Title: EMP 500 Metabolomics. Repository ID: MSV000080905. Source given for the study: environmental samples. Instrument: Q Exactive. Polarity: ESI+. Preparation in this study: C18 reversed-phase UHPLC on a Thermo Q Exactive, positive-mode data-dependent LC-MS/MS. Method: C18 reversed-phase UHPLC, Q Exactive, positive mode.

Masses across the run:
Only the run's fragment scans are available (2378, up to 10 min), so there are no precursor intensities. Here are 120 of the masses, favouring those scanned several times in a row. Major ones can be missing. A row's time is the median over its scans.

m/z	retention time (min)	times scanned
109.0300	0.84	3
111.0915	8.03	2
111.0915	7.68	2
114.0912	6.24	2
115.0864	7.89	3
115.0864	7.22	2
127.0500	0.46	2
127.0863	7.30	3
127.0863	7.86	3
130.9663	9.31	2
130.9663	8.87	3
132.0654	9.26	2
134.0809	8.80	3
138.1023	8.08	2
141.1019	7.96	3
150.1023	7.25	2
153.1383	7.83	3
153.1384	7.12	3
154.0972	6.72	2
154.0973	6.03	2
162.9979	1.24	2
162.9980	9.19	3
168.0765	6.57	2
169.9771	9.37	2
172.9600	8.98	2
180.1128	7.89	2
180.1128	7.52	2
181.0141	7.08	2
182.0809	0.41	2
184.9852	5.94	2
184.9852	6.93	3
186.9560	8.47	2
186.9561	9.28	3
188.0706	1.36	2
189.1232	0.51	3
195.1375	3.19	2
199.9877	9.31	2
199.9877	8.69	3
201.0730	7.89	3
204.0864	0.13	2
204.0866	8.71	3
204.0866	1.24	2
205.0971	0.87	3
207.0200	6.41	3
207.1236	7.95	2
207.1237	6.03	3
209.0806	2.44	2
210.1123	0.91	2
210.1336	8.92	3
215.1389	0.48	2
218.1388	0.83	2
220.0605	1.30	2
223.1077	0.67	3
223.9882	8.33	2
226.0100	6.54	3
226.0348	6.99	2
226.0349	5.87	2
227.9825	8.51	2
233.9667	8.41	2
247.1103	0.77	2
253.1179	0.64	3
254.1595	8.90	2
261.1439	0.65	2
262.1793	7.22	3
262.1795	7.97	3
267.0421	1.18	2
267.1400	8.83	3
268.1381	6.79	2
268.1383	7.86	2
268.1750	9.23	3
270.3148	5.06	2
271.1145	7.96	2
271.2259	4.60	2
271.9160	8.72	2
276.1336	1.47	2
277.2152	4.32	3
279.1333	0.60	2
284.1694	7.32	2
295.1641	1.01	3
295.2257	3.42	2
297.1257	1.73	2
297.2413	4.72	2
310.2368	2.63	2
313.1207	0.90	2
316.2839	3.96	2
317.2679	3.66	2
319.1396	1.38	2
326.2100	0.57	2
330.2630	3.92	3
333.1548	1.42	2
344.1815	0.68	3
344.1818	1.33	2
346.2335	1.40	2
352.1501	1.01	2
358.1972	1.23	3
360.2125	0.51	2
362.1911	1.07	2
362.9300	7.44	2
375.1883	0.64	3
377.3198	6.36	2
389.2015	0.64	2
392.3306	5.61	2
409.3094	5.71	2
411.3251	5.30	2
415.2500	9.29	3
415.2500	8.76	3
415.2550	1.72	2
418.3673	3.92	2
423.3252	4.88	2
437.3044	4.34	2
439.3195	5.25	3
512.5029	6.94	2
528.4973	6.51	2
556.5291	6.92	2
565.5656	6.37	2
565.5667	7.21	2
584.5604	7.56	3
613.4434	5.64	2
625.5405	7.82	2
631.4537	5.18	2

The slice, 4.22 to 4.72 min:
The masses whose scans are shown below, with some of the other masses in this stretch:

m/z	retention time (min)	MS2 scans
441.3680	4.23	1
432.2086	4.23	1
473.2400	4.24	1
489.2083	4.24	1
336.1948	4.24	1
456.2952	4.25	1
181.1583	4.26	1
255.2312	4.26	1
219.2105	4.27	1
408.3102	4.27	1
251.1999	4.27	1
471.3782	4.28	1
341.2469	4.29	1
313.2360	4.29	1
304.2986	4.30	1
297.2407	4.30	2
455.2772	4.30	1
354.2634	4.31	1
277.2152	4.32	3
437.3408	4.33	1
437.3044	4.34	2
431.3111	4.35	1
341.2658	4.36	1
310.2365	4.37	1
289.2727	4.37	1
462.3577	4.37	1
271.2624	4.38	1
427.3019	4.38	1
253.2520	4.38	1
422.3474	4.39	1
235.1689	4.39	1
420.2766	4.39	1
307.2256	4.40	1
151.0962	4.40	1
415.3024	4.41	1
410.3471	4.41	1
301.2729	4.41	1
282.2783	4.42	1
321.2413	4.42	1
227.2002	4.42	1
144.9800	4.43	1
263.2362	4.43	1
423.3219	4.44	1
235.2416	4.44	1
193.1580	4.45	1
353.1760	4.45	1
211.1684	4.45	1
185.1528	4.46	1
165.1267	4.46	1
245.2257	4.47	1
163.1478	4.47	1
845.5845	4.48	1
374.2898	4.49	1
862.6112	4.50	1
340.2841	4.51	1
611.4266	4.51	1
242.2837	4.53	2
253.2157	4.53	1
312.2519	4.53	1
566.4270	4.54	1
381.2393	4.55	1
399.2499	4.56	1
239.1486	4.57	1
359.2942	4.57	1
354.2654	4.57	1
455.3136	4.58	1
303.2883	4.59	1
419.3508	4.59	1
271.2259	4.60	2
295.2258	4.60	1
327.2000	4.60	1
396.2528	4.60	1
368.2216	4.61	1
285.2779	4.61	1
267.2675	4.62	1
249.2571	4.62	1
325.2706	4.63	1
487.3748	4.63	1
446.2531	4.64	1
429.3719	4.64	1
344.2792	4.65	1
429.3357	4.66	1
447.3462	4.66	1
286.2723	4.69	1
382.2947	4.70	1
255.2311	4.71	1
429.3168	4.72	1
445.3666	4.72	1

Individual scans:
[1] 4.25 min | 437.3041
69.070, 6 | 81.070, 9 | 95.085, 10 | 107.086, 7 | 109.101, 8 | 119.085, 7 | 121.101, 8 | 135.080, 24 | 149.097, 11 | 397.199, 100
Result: The ion is C29H41O3+. A better scan would help confirm this. Much of the strong signal is not assigned to this ion.

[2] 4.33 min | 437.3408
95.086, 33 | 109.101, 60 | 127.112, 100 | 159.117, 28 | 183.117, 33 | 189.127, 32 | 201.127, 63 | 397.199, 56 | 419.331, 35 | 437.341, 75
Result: The ion is C30H45O2+.
Fragment ions:
  437.341: C30H45O2+ (precursor)
  419.331: C30H43O+
  201.127: C14H17O+
  189.127: C13H17O+
  183.117: C14H15+
  159.117: C12H15+
  127.112: C8H15O+
  109.101: C8H13+
  95.086: C7H11+

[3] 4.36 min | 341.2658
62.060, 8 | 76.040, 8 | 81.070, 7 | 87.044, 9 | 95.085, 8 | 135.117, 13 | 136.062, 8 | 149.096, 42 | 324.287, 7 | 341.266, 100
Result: Low-mass fragments fit 135.117 C10H15+, 95.085 C7H11+, 87.044 C4H7O2+, 81.070 C6H9+, 76.040 C2H6NO2+, 62.060 C2H8NO+.

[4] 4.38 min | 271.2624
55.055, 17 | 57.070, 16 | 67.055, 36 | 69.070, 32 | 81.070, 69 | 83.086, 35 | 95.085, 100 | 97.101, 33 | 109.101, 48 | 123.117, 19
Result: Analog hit: FA 22:1 | [M+H]+ | delta -68.0626 | -C5H8. Likely C17H34O2, observed as [M+H]+. The scaffold is a hypothesis.
Fragment ions:
  123.117: C9H15+
  109.101: C8H13+
  97.101: C7H13+
  95.085: C7H11+
  83.086: C6H11+
  81.070: C6H9+
  69.070: C5H9+
  67.055: C5H7+
  57.070: C4H9+
  55.055: C4H7+

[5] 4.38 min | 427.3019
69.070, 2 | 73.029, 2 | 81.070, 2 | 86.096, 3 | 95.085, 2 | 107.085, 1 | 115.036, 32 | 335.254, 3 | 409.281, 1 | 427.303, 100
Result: Ion C22H44NaO6+, likely [M+Na]+ of C22H44O6; structure open.
Fragment ions:
  427.303: C22H44NaO6+ (precursor)
  335.254: C19H36NaO3+
  115.036: C3H8NaO3+
  107.085: C8H11+
  95.085: C7H11+
  81.070: C6H9+
  73.029: C3H5O2+
  69.070: C5H9+

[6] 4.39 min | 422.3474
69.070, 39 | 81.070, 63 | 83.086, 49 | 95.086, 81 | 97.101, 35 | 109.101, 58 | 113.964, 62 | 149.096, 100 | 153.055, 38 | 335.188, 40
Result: Comes out with scan 5, and the two masses fit one molecule, C22H44O6, as [M+Na]+ there and [M+NH4]+ here. The ion is then C22H48NO6+.
Fragment ions:
  153.055: C8H9O3+
  149.096: C10H13O+
  109.101: C8H13+
  97.101: C7H13+
  95.086: C7H11+
  83.086: C6H11+
  81.070: C6H9+
  69.070: C5H9+

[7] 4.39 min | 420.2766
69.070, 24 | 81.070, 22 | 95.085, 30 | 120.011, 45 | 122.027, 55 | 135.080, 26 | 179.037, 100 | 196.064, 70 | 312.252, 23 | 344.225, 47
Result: Ion C21H42NO5S+, likely [M+H]+ of C21H41NO5S; structure open. Likely class: Carboxylic acids and derivatives.
Fragment ions:
  344.225: C18H34NO3S+
  312.252: C18H34NO3+
  196.064: C6H14NO4S+
  179.037: C6H11O4S+
  135.080: C9H11O+
  122.027: C3H8NO2S+
  120.011: C3H6NO2S+
  95.085: C7H11+
  81.070: C6H9+
  69.070: C5H9+
Structure candidates for C21H41NO5S [M+H]+, most likely first:
  CCCCCCCCCCCCCCC(=O)NC(CSCC(O)CO)C(=O)O (in silico) (23%)
  none of these (77%)

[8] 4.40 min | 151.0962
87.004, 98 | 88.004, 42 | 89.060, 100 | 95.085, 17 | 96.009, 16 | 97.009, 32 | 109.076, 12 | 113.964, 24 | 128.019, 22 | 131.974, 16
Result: [M+H]+ of C6H14O4; best candidate, uncertain: Triethylene glycol, OCCOCCOCCO. Much of the strong signal is not assigned to this ion.

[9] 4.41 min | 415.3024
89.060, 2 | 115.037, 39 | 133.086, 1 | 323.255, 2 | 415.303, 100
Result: Ion formula probably C21H44NaO6+.
Fragment ions:
  415.303: C21H44NaO6+ (precursor)
  323.255: C18H36NaO3+
  115.037: C3H8NaO3+

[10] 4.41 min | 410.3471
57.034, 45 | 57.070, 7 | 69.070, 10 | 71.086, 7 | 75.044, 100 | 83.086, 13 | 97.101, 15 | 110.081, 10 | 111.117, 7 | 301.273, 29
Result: [M+NH4]+ of C21H44O6; a weak lead is 3-[2-[2-(2-dodecoxyethoxy)ethoxy]ethoxy]propane-1,2-diol, CCCCCCCCCCCCOCCOCCOCCOCC(O)CO or something close to it.
Fragment ions:
  301.273: C18H37O3+
  111.117: C8H15+
  97.101: C7H13+
  83.086: C6H11+
  75.044: C3H7O2+
  71.086: C5H11+
  69.070: C5H9+
  57.070: C4H9+
  57.034: C3H5O+

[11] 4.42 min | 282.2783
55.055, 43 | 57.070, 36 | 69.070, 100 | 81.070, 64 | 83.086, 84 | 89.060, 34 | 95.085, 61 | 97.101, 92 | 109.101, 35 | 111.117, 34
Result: The ion is C18H36NO+.
Fragment ions:
  111.117: C8H15+
  109.101: C8H13+
  97.101: C7H13+
  95.085: C7H11+
  83.086: C6H11+
  81.070: C6H9+
  69.070: C5H9+
  57.070: C4H9+
  55.055: C4H7+

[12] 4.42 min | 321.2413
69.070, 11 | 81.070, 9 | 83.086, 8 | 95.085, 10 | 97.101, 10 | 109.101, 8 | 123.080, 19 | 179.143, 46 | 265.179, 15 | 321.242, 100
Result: Tentatively the lipid FA 20:4;O (C20H32O3, [M+H]+).
Fragment ions:
  321.242: C20H33O3+ (precursor)
  265.179: C16H25O3+
  179.143: C12H19O+
  123.080: C8H11O+
  109.101: C8H13+
  97.101: C7H13+
  95.085: C7H11+
  83.086: C6H11+
  81.070: C6H9+
  69.070: C5H9+

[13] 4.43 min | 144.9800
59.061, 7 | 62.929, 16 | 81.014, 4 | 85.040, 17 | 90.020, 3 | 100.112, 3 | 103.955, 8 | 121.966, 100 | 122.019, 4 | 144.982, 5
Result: Unknown.

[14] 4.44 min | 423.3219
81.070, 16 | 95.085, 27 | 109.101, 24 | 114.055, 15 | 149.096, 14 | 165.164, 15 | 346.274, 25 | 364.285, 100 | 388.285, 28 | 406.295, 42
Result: The ion is C24H43N2O4+.
Fragment ions:
  406.295: C24H40NO4+
  388.285: C24H38NO3+
  364.285: C22H38NO3+
  346.274: C22H36NO2+
  165.164: C12H21+
  149.096: C10H13O+
  114.055: C5H8NO2+
  109.101: C8H13+
  95.085: C7H11+
  81.070: C6H9+

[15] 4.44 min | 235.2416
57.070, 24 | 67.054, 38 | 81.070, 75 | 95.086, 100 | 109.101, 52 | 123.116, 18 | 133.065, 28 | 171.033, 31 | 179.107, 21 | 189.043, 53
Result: Appears at about the same time as scan 4, and the two masses fit one molecule, C17H34O2, as [M+H]+ there and [M+H-2H2O]+ here. So this ion is probably C17H31+.
Fragment ions:
  123.116: C9H15+
  109.101: C8H13+
  95.086: C7H11+
  81.070: C6H9+
  67.054: C5H7+
  57.070: C4H9+
Structure candidates, most likely first:
  heptadeca-8,10-dien-7-ol, CCCCCCC=CC=CC(O)CCCCCC as [M+H-H2O]+ (13%)
  heptadeca-9,11-dien-8-ol, CCCCCC=CC=CC(O)CCCCCCC as [M+H-H2O]+ (13%)
  heptadeca-7,9-dien-6-ol, CCCCCCCC=CC=CC(O)CCCCC as [M+H-H2O]+ (13%)
  3Z,6Z,9Z-Heptadecatriene, CCC=CCC=CCC=CCCCCCCC as [M+H]+ (8%)
  none of these (53%)

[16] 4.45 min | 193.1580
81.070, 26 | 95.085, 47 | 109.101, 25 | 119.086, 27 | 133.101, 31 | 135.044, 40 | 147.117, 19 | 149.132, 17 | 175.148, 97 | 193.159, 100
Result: Ion C13H21O+, likely [M+H]+ of C13H20O; structure open.
Fragment ions:
  193.159: C13H21O+ (precursor)
  175.148: C13H19+
  149.132: C11H17+
  147.117: C11H15+
  133.101: C10H13+
  119.086: C9H11+
  109.101: C8H13+
  95.085: C7H11+
  81.070: C6H9+

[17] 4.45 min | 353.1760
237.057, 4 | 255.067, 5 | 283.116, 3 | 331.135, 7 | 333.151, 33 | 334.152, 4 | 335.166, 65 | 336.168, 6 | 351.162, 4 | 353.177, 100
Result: Precursor loses H2O to 335.166. Ranked ion formulas (unconfirmed): C19H29O4S+ 0.12.

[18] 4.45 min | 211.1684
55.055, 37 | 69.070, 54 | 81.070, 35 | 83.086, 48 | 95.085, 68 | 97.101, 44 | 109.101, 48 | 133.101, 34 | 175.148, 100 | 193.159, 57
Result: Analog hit: 12-Hydroxy lauric acid | O=C(O)CCCCCCCCCCCO | [M+H-H2O]+ | delta +12.0000 | +C. Ion formula C13H23O2+. The link is tentative.
Fragment ions:
  193.159: C13H21O+
  175.148: C13H19+
  133.101: C10H13+
  109.101: C8H13+
  97.101: C7H13+
  95.085: C7H11+
  83.086: C6H11+
  81.070: C6H9+
  69.070: C5H9+
  55.055: C4H7+

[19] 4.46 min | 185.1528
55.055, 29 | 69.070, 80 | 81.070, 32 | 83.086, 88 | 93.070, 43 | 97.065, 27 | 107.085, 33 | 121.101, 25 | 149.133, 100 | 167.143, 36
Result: [M+H]+ of C11H20O2; probably delta-Undecalactone, CCCCCCC1CCCC(=O)O1 or a near isomer.
Fragment ions:
  167.143: C11H19O+
  149.133: C11H17+
  121.101: C9H13+
  107.085: C8H11+
  97.065: C6H9O+
  93.070: C7H9+
  83.086: C6H11+
  81.070: C6H9+
  69.070: C5H9+
  55.055: C4H7+
Structure candidates, most likely first:
  delta-Undecalactone, CCCCCCC1CCCC(=O)O1 as [M+H]+ (31%)
  11-hydroxyundecanoic acid, O=C(O)CCCCCCCCCCO as [M+H-H2O]+ (6%)
  CCCCCCC1(C)CCC(=O)O1 as [M+H]+ (4%)
  none of these (59%)

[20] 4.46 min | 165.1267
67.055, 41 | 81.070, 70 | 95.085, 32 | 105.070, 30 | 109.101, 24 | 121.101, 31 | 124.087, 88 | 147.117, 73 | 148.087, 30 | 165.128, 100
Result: Precursor loses H2O to 147.117. Low-mass fragments fit 147.117 C11H15+, 121.101 C9H13+, 109.101 C8H13+, 105.070 C8H9+, 95.085 C7H11+, 81.070 C6H9+, 67.055 C5H7+.

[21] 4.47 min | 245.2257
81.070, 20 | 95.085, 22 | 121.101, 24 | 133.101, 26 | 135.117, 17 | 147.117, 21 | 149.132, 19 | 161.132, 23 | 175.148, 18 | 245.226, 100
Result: The ion is C18H29+.
Fragment ions:
  245.226: C18H29+ (precursor)
  175.148: C13H19+
  161.132: C12H17+
  149.132: C11H17+
  147.117: C11H15+
  135.117: C10H15+
  133.101: C10H13+
  121.101: C9H13+
  95.085: C7H11+
  81.070: C6H9+

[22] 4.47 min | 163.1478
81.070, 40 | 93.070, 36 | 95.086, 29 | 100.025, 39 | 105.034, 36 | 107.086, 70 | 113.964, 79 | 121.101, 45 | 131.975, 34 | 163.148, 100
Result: The ion is C12H19+. A better scan would help confirm this.

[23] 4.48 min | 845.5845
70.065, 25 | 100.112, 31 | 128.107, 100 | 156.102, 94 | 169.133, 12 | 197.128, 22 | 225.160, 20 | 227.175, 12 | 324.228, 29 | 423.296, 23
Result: Low-mass fragments fit 100.112 C6H14N+, 70.065 C4H8N+. Possible markers: 70.065 (proline immonium).

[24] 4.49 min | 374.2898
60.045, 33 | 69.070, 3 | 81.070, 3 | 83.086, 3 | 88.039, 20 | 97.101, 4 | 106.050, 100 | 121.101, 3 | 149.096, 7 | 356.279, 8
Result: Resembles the [M+H]+ spectrum of 3-hydroxyhexadecanoyl serine (CCCCCCCCCCCCCC(O)CC(=O)NC(CO)C(=O)O, m/z 360.2744); the precursor differs by +CH2. Ion C20H40NO5+, neutral C20H39NO5. Most simply one more CH2 (methylated form or homolog), position undetermined.
Fragment ions:
  356.279: C20H38NO4+
  121.101: C9H13+
  106.050: C3H8NO3+
  97.101: C7H13+
  88.039: C3H6NO2+
  83.086: C6H11+
  81.070: C6H9+
  69.070: C5H9+
  60.045: C2H6NO+

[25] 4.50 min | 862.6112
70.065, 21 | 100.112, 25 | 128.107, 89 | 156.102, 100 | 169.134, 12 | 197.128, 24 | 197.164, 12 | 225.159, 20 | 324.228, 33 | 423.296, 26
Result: Low-mass fragments fit 100.112 C6H14N+, 70.065 C4H8N+. Possible markers: 70.065 (proline immonium).

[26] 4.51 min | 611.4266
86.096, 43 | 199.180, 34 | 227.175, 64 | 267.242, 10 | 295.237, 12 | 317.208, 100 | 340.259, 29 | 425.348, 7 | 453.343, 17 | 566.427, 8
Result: Low-mass fragments fit 86.096 C5H12N+. Possible markers: 86.096 (leucine or isoleucine immonium). Ranked ion formulas (unconfirmed): C33H59N2O8+ 0.10.

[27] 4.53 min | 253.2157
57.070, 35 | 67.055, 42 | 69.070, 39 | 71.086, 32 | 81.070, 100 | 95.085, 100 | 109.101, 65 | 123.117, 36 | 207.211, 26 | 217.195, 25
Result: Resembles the [M+H-2H2O]+ spectrum of 8-hydroxy-8-(3-octyloxiran-2-yl)octanoic acid (CCCCCCCCC1OC1C(O)CCCCCCC(=O)O, m/z 279.2319); the precursor differs by -C2H2. That gives C16H29O2+. The scaffold is a hypothesis.
Fragment ions:
  217.195: C16H25+
  207.211: C15H27+
  123.117: C9H15+
  109.101: C8H13+
  95.085: C7H11+
  81.070: C6H9+
  71.086: C5H11+
  69.070: C5H9+
  67.055: C5H7+
  57.070: C4H9+

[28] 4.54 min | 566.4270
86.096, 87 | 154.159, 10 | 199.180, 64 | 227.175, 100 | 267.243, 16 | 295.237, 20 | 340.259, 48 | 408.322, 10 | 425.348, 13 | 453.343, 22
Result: Ion C30H56N5O5+, likely [M+H]+ of C30H55N5O5; structure open. Likely class: Carboxylic acids and derivatives.
Fragment ions:
  453.343: C24H45N4O4+
  425.348: C23H45N4O3+
  408.322: C23H42N3O3+
  340.259: C18H34N3O3+
  295.237: C17H31N2O2+
  267.243: C16H31N2O+
  227.175: C12H23N2O2+
  199.180: C11H23N2O+
  154.159: C10H20N+
  86.096: C5H12N+
Structure candidates for C30H55N5O5 [M+H]+, most likely first:
  CC(C)CC1NC(=O)C(CC(C)C)NC(=O)C(CC(C)C)NC(=O)C(CC(C)C)NC(=O)C(CC(C)C)NC1=O (19%)
  Viscumamide, CCC(C)C1NC(=O)C(CC(C)C)NC(=O)C(C(C)CC)NC(=O)C(CC(C)C)NC(=O)C(CC(C)C)NC1=O (13%)
  Clavatustide C, CCC(C)C1NC(=O)C(CC(C)C)NC(=O)C(CC(C)C)NC(=O)C(CC(C)C)NC(=O)C(C(C)CC)NC1=O (7%)
  Cyclo-(L-Ile-Leu-Leu-Leu-Leu), CCC(C)C1NC(=O)C(CC(C)C)NC(=O)C(CC(C)C)NC(=O)C(CC(C)C)NC(=O)C(CC(C)C)NC1=O (7%)
  none of these (54%)

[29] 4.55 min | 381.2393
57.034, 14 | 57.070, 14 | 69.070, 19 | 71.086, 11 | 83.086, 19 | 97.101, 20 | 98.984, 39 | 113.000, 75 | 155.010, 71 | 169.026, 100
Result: Ion formula probably C18H38O6P+.
Fragment ions:
  169.026: C4H10O5P+
  155.010: C3H8O5P+
  113.000: CH6O4P+
  98.984: H4O4P+
  97.101: C7H13+
  83.086: C6H11+
  71.086: C5H11+
  69.070: C5H9+
  57.070: C4H9+
  57.034: C3H5O+

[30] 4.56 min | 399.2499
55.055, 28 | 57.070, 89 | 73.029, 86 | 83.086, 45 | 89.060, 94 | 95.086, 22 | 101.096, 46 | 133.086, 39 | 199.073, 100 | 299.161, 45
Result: Likely Tri(butoxyethyl)phosphate, CCCCOCCOP(=O)(OCCOCCCC)OCCOCCCC (C18H39O7P, [M+H]+).
Fragment ions:
  299.161: C12H28O6P+ from *OP(=O)(OCCOCCCC)OCCOCCCC
  199.073: C6H16O5P+
  133.086: C6H13O3+
  101.096: C6H13O+ from *CCOCCCC
  95.086: C7H11+
  89.060: C4H9O2+
  83.086: C6H11+
  73.029: C3H5O2+
  57.070: C4H9+ from *CCCC
  55.055: C4H7+
Structure candidates for C18H39O7P [M+H]+, most likely first:
  Tri(butoxyethyl)phosphate, CCCCOCCOP(=O)(OCCOCCCC)OCCOCCCC (84%)
  none of these (16%)

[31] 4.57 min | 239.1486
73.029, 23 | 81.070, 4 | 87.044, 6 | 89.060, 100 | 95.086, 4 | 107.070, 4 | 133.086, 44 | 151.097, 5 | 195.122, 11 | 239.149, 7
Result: Likely pentaethylene glycol, OCCOCCOCCOCCOCCO (C10H22O6, [M+H]+). Likely class: Organooxygen compounds.
Fragment ions:
  239.149: C10H23O6+ (precursor)
  195.122: C8H19O5+
  151.097: C6H15O4+ from *OCCOCCOCCO
  133.086: C6H13O3+ from *CCOCCOCCO
  95.086: C7H11+
  89.060: C4H9O2+ from *CCOCCO
  87.044: C4H7O2+
  81.070: C6H9+
  73.029: C3H5O2+
Structure candidates for C10H22O6 [M+H]+, most likely first:
  pentaethylene glycol, OCCOCCOCCOCCOCCO (87%)
  none of these (13%)

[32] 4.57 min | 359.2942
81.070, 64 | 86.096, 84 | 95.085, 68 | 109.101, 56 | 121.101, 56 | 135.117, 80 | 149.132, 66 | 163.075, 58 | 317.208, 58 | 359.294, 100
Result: Low-mass fragments fit 149.132 C11H17+, 135.117 C10H15+, 121.101 C9H13+, 109.101 C8H13+, 95.085 C7H11+, 86.096 C5H12N+, 81.070 C6H9+. Possible markers: 86.096 (leucine or isoleucine immonium).

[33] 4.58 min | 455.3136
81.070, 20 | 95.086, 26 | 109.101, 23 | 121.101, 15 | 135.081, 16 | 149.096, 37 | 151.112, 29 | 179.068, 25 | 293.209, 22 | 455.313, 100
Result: Ion formula probably C29H43O4+.
Fragment ions:
  455.313: C29H43O4+ (precursor)
  293.209: C18H29O3+
  151.112: C10H15O+
  149.096: C10H13O+
  135.081: C9H11O+
  121.101: C9H13+
  109.101: C8H13+
  95.086: C7H11+
  81.070: C6H9+

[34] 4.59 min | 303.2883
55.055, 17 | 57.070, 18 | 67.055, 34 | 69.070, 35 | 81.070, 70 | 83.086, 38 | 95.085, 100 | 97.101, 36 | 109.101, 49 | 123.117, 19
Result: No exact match. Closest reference: 9,10-Dihydroxystearic acid, CCCCCCCCC(O)C(O)CCCCCCCC(=O)O ([M+H-H2O]+ 299.2581), shifted by +4.0313 (+H4). That gives C18H39O3+. Most simply four more hydrogens, position undetermined. The link is tentative.
Fragment ions:
  123.117: C9H15+
  109.101: C8H13+
  97.101: C7H13+
  95.085: C7H11+
  83.086: C6H11+
  81.070: C6H9+
  69.070: C5H9+
  67.055: C5H7+
  57.070: C4H9+
  55.055: C4H7+

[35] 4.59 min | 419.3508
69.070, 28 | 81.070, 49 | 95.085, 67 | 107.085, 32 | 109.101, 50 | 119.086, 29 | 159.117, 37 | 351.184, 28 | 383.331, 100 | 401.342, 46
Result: The ion is C27H47O3+. Likely class: Steroids and steroid derivatives.
Fragment ions:
  401.342: C27H45O2+
  383.331: C27H43O+
  159.117: C12H15+
  119.086: C9H11+
  109.101: C8H13+
  107.085: C8H11+
  95.085: C7H11+
  81.070: C6H9+
  69.070: C5H9+

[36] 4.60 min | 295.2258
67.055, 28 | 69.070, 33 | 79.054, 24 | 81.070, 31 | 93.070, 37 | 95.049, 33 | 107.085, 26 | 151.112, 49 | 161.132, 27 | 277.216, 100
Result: Tentatively the lipid FA 18:3;O (C18H30O3, [M+H]+).
Fragment ions:
  277.216: C18H29O2+
  161.132: C12H17+
  151.112: C10H15O+
  107.085: C8H11+
  95.049: C6H7O+
  93.070: C7H9+
  81.070: C6H9+
  79.054: C6H7+
  69.070: C5H9+
  67.055: C5H7+

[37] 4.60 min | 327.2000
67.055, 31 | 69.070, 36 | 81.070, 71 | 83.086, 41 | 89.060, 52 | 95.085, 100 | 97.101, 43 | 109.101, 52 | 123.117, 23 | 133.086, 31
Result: [M+H]+ of C14H30O8; best candidate, uncertain: heptaethylene glycol, OCCOCCOCCOCCOCCOCCOCCO. A better scan would help confirm this.
Fragment ions:
  133.086: C6H13O3+
  123.117: C9H15+
  109.101: C8H13+
  97.101: C7H13+
  95.085: C7H11+
  89.060: C4H9O2+
  83.086: C6H11+
  81.070: C6H9+
  69.070: C5H9+
  67.055: C5H7+
Structure candidates for C14H30O8 [M+H]+, most likely first:
  heptaethylene glycol, OCCOCCOCCOCCOCCOCCOCCO (53%)
  none of these (47%)

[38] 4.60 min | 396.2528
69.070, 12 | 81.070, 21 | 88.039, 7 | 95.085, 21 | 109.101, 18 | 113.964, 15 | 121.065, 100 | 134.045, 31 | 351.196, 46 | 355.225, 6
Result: Ion formula probably C25H34NO3+.
Fragment ions:
  355.225: C23H31O3+
  351.196: C23H27O3+
  121.065: C8H9O+
  109.101: C8H13+
  95.085: C7H11+
  88.039: C3H6NO2+
  81.070: C6H9+
  69.070: C5H9+

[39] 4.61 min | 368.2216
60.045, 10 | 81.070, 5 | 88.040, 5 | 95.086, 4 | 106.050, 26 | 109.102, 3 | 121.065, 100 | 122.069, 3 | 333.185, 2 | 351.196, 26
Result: Ion formula probably C23H30NO3+.
Fragment ions:
  351.196: C23H27O3+
  121.065: C8H9O+
  106.050: C3H8NO3+
  95.086: C7H11+
  88.040: C3H6NO2+
  81.070: C6H9+
  60.045: C2H6NO+

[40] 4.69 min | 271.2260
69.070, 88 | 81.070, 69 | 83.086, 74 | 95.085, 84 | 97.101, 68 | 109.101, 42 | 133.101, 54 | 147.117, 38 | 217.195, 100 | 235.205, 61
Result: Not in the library, but it fragments like Nephrosteranic acid (CCCCCCCCCCCC1OC(=O)C(C)C1C(=O)O) offset by -27.9949 = -CO. Ion C16H31O3+, neutral C16H30O3. The link is tentative.
Fragment ions:
  235.205: C16H27O+
  217.195: C16H25+
  147.117: C11H15+
  133.101: C10H13+
  109.101: C8H13+
  97.101: C7H13+
  95.085: C7H11+
  83.086: C6H11+
  81.070: C6H9+
  69.070: C5H9+

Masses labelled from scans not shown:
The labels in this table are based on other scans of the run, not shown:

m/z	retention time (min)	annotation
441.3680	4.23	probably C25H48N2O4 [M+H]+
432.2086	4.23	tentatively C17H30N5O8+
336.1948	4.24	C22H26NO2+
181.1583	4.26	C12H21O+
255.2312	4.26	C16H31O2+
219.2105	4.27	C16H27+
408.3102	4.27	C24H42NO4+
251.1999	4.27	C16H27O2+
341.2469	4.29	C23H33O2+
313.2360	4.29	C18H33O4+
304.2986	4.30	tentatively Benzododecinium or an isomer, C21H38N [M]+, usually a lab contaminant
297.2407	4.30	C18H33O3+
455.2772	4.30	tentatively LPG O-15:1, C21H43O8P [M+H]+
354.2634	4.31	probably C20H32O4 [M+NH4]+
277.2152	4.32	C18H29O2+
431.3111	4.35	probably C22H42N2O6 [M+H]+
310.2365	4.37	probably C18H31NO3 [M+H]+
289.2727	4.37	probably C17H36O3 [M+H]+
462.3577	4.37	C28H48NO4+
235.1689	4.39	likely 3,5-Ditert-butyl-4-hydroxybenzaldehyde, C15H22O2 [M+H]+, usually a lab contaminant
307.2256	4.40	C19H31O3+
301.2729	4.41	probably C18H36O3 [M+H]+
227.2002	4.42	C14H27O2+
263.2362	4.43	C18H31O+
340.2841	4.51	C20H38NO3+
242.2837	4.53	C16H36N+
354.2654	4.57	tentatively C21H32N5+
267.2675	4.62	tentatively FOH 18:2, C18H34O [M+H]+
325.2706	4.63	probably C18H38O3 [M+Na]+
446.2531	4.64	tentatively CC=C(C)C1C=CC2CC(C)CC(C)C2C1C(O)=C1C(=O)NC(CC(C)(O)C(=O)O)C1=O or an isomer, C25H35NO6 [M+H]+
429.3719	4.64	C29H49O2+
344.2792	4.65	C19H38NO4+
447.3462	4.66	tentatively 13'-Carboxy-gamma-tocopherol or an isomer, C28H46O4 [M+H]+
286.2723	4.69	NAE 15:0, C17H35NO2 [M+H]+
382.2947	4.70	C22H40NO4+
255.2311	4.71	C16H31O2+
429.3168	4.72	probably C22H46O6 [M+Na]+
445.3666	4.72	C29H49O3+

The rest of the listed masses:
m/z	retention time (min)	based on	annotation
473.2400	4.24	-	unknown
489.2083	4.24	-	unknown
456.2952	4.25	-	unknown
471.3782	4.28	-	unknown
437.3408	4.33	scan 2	C30H45O2+
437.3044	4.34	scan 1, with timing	probably C29H41O3+ (the spectrum may be mixed), though it may just be [M+NH4]+ of the molecule that gives 420.2766 (C21H41NO5S)
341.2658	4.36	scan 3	unknown
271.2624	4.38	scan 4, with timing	probably [M+H-H2O]+ of the molecule that gives 289.2727 (C17H36O3)
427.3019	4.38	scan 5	probably C22H44O6 [M+Na]+
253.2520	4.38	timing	probably [M+H-2H2O]+ of the molecule that gives 289.2727 (C17H36O3)
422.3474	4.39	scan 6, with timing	probably [M+NH4]+ of the molecule that gives 427.3019 (C22H44O6)
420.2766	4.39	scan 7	probably C21H41NO5S [M+H]+
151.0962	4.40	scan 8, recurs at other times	tentatively Triethylene glycol, C6H14O4 [M+H]+ (the spectrum may be mixed), usually a lab contaminant (perhaps background, or a peak's tail)
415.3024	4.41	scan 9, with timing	probably [M+Na]+ of the molecule that gives 410.3471 (C21H44O6), usually a lab contaminant
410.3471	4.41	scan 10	tentatively 3-[2-[2-(2-dodecoxyethoxy)ethoxy]ethoxy]propane-1,2-diol or an isomer, C21H44O6 [M+NH4]+, usually a lab contaminant
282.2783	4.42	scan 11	C18H36NO+
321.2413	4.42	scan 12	tentatively FA 20:4;O, C20H32O3 [M+H]+
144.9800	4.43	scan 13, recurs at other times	unknown (perhaps background, or a peak's tail)
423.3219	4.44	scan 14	C24H43N2O4+
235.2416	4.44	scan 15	C17H31+
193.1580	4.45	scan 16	probably C13H20O [M+H]+
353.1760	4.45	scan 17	unknown
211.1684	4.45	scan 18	C13H23O2+
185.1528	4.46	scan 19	likely delta-Undecalactone or an isomer, C11H20O2 [M+H]+
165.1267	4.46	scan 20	unknown
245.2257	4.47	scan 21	C18H29+
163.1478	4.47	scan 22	probably C12H19+
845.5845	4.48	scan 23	unknown
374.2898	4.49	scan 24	probably C20H39NO5 [M+H]+
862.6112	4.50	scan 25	unknown
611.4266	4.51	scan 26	unknown
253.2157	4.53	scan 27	C16H29O2+
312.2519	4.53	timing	probably [M+NH4]+ of the molecule that gives 295.2258 (tentatively FA 18:3;O)
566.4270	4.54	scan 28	probably C30H55N5O5 [M+H]+
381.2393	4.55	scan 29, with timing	probably [M+H-H2O]+ of the molecule that gives 399.2499 (likely Tri(butoxyethyl)phosphate), usually a lab contaminant
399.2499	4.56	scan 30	likely Tri(butoxyethyl)phosphate, C18H39O7P [M+H]+, usually a lab contaminant
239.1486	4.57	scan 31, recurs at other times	likely pentaethylene glycol, C10H22O6 [M+H]+, usually a lab contaminant (perhaps background, or a peak's tail)
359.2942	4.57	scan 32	unknown
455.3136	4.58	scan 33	tentatively C29H43O4+
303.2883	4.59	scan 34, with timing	probably [M+H]+ of the molecule that gives 325.2706 (C18H38O3)
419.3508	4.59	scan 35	C27H47O3+
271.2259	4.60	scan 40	C16H31O3+
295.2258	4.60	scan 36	tentatively FA 18:3;O, C18H30O3 [M+H]+
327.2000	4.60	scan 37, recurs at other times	tentatively heptaethylene glycol, C14H30O8 [M+H]+, usually a lab contaminant (perhaps background, or a peak's tail)
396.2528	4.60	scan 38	tentatively C25H34NO3+
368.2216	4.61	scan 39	tentatively C23H30NO3+
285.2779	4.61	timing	probably [M+H-H2O]+ of the molecule that gives 325.2706 (C18H38O3)
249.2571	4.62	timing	probably [M+H-H2O]+ of the molecule that gives 267.2675 (tentatively FOH 18:2)
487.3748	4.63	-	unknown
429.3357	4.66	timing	probably [M+H-H2O]+ of the molecule that gives 447.3462 (tentatively 13'-Carboxy-gamma-tocopherol or an isomer)

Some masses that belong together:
- At 4.37 min, 3 masses probably come from one molecule, C17H36O3: 289.2727 [M+H]+, 271.2624 [M+H-H2O]+ and 253.2520 [M+H-2H2O]+.
- At 4.38 min, 2 masses probably come from one molecule, C22H44O6: 427.3019 [M+Na]+ and 422.3474 [M+NH4]+.
- At 4.41 min, 2 masses probably come from one molecule, tentatively 3-[2-[2-(2-dodecoxyethoxy)ethoxy]ethoxy]propane-1,2-diol or an isomer (C21H44O6), usually a lab contaminant: 410.3471 [M+NH4]+ and 415.3024 [M+Na]+.
- At 4.56 min, 2 masses probably come from one molecule, likely Tri(butoxyethyl)phosphate (C18H39O7P), usually a lab contaminant: 399.2499 [M+H]+ and 381.2393 [M+H-H2O]+.
- At 4.60 min, 2 masses probably come from one molecule, tentatively FA 18:3;O (C18H30O3): 295.2258 [M+H]+ and 312.2519 [M+NH4]+.
- At 4.62 min, 2 masses probably come from one molecule, tentatively FOH 18:2 (C18H34O): 267.2675 [M+H]+ and 249.2571 [M+H-H2O]+.
- At 4.63 min, 3 masses probably come from one molecule, C18H38O3: 325.2706 [M+Na]+, 303.2883 [M+H]+ and 285.2779 [M+H-H2O]+.
- At 4.66 min, 2 masses probably come from one molecule, tentatively 13'-Carboxy-gamma-tocopherol or an isomer (C28H46O4): 447.3462 [M+H]+ and 429.3357 [M+H-H2O]+.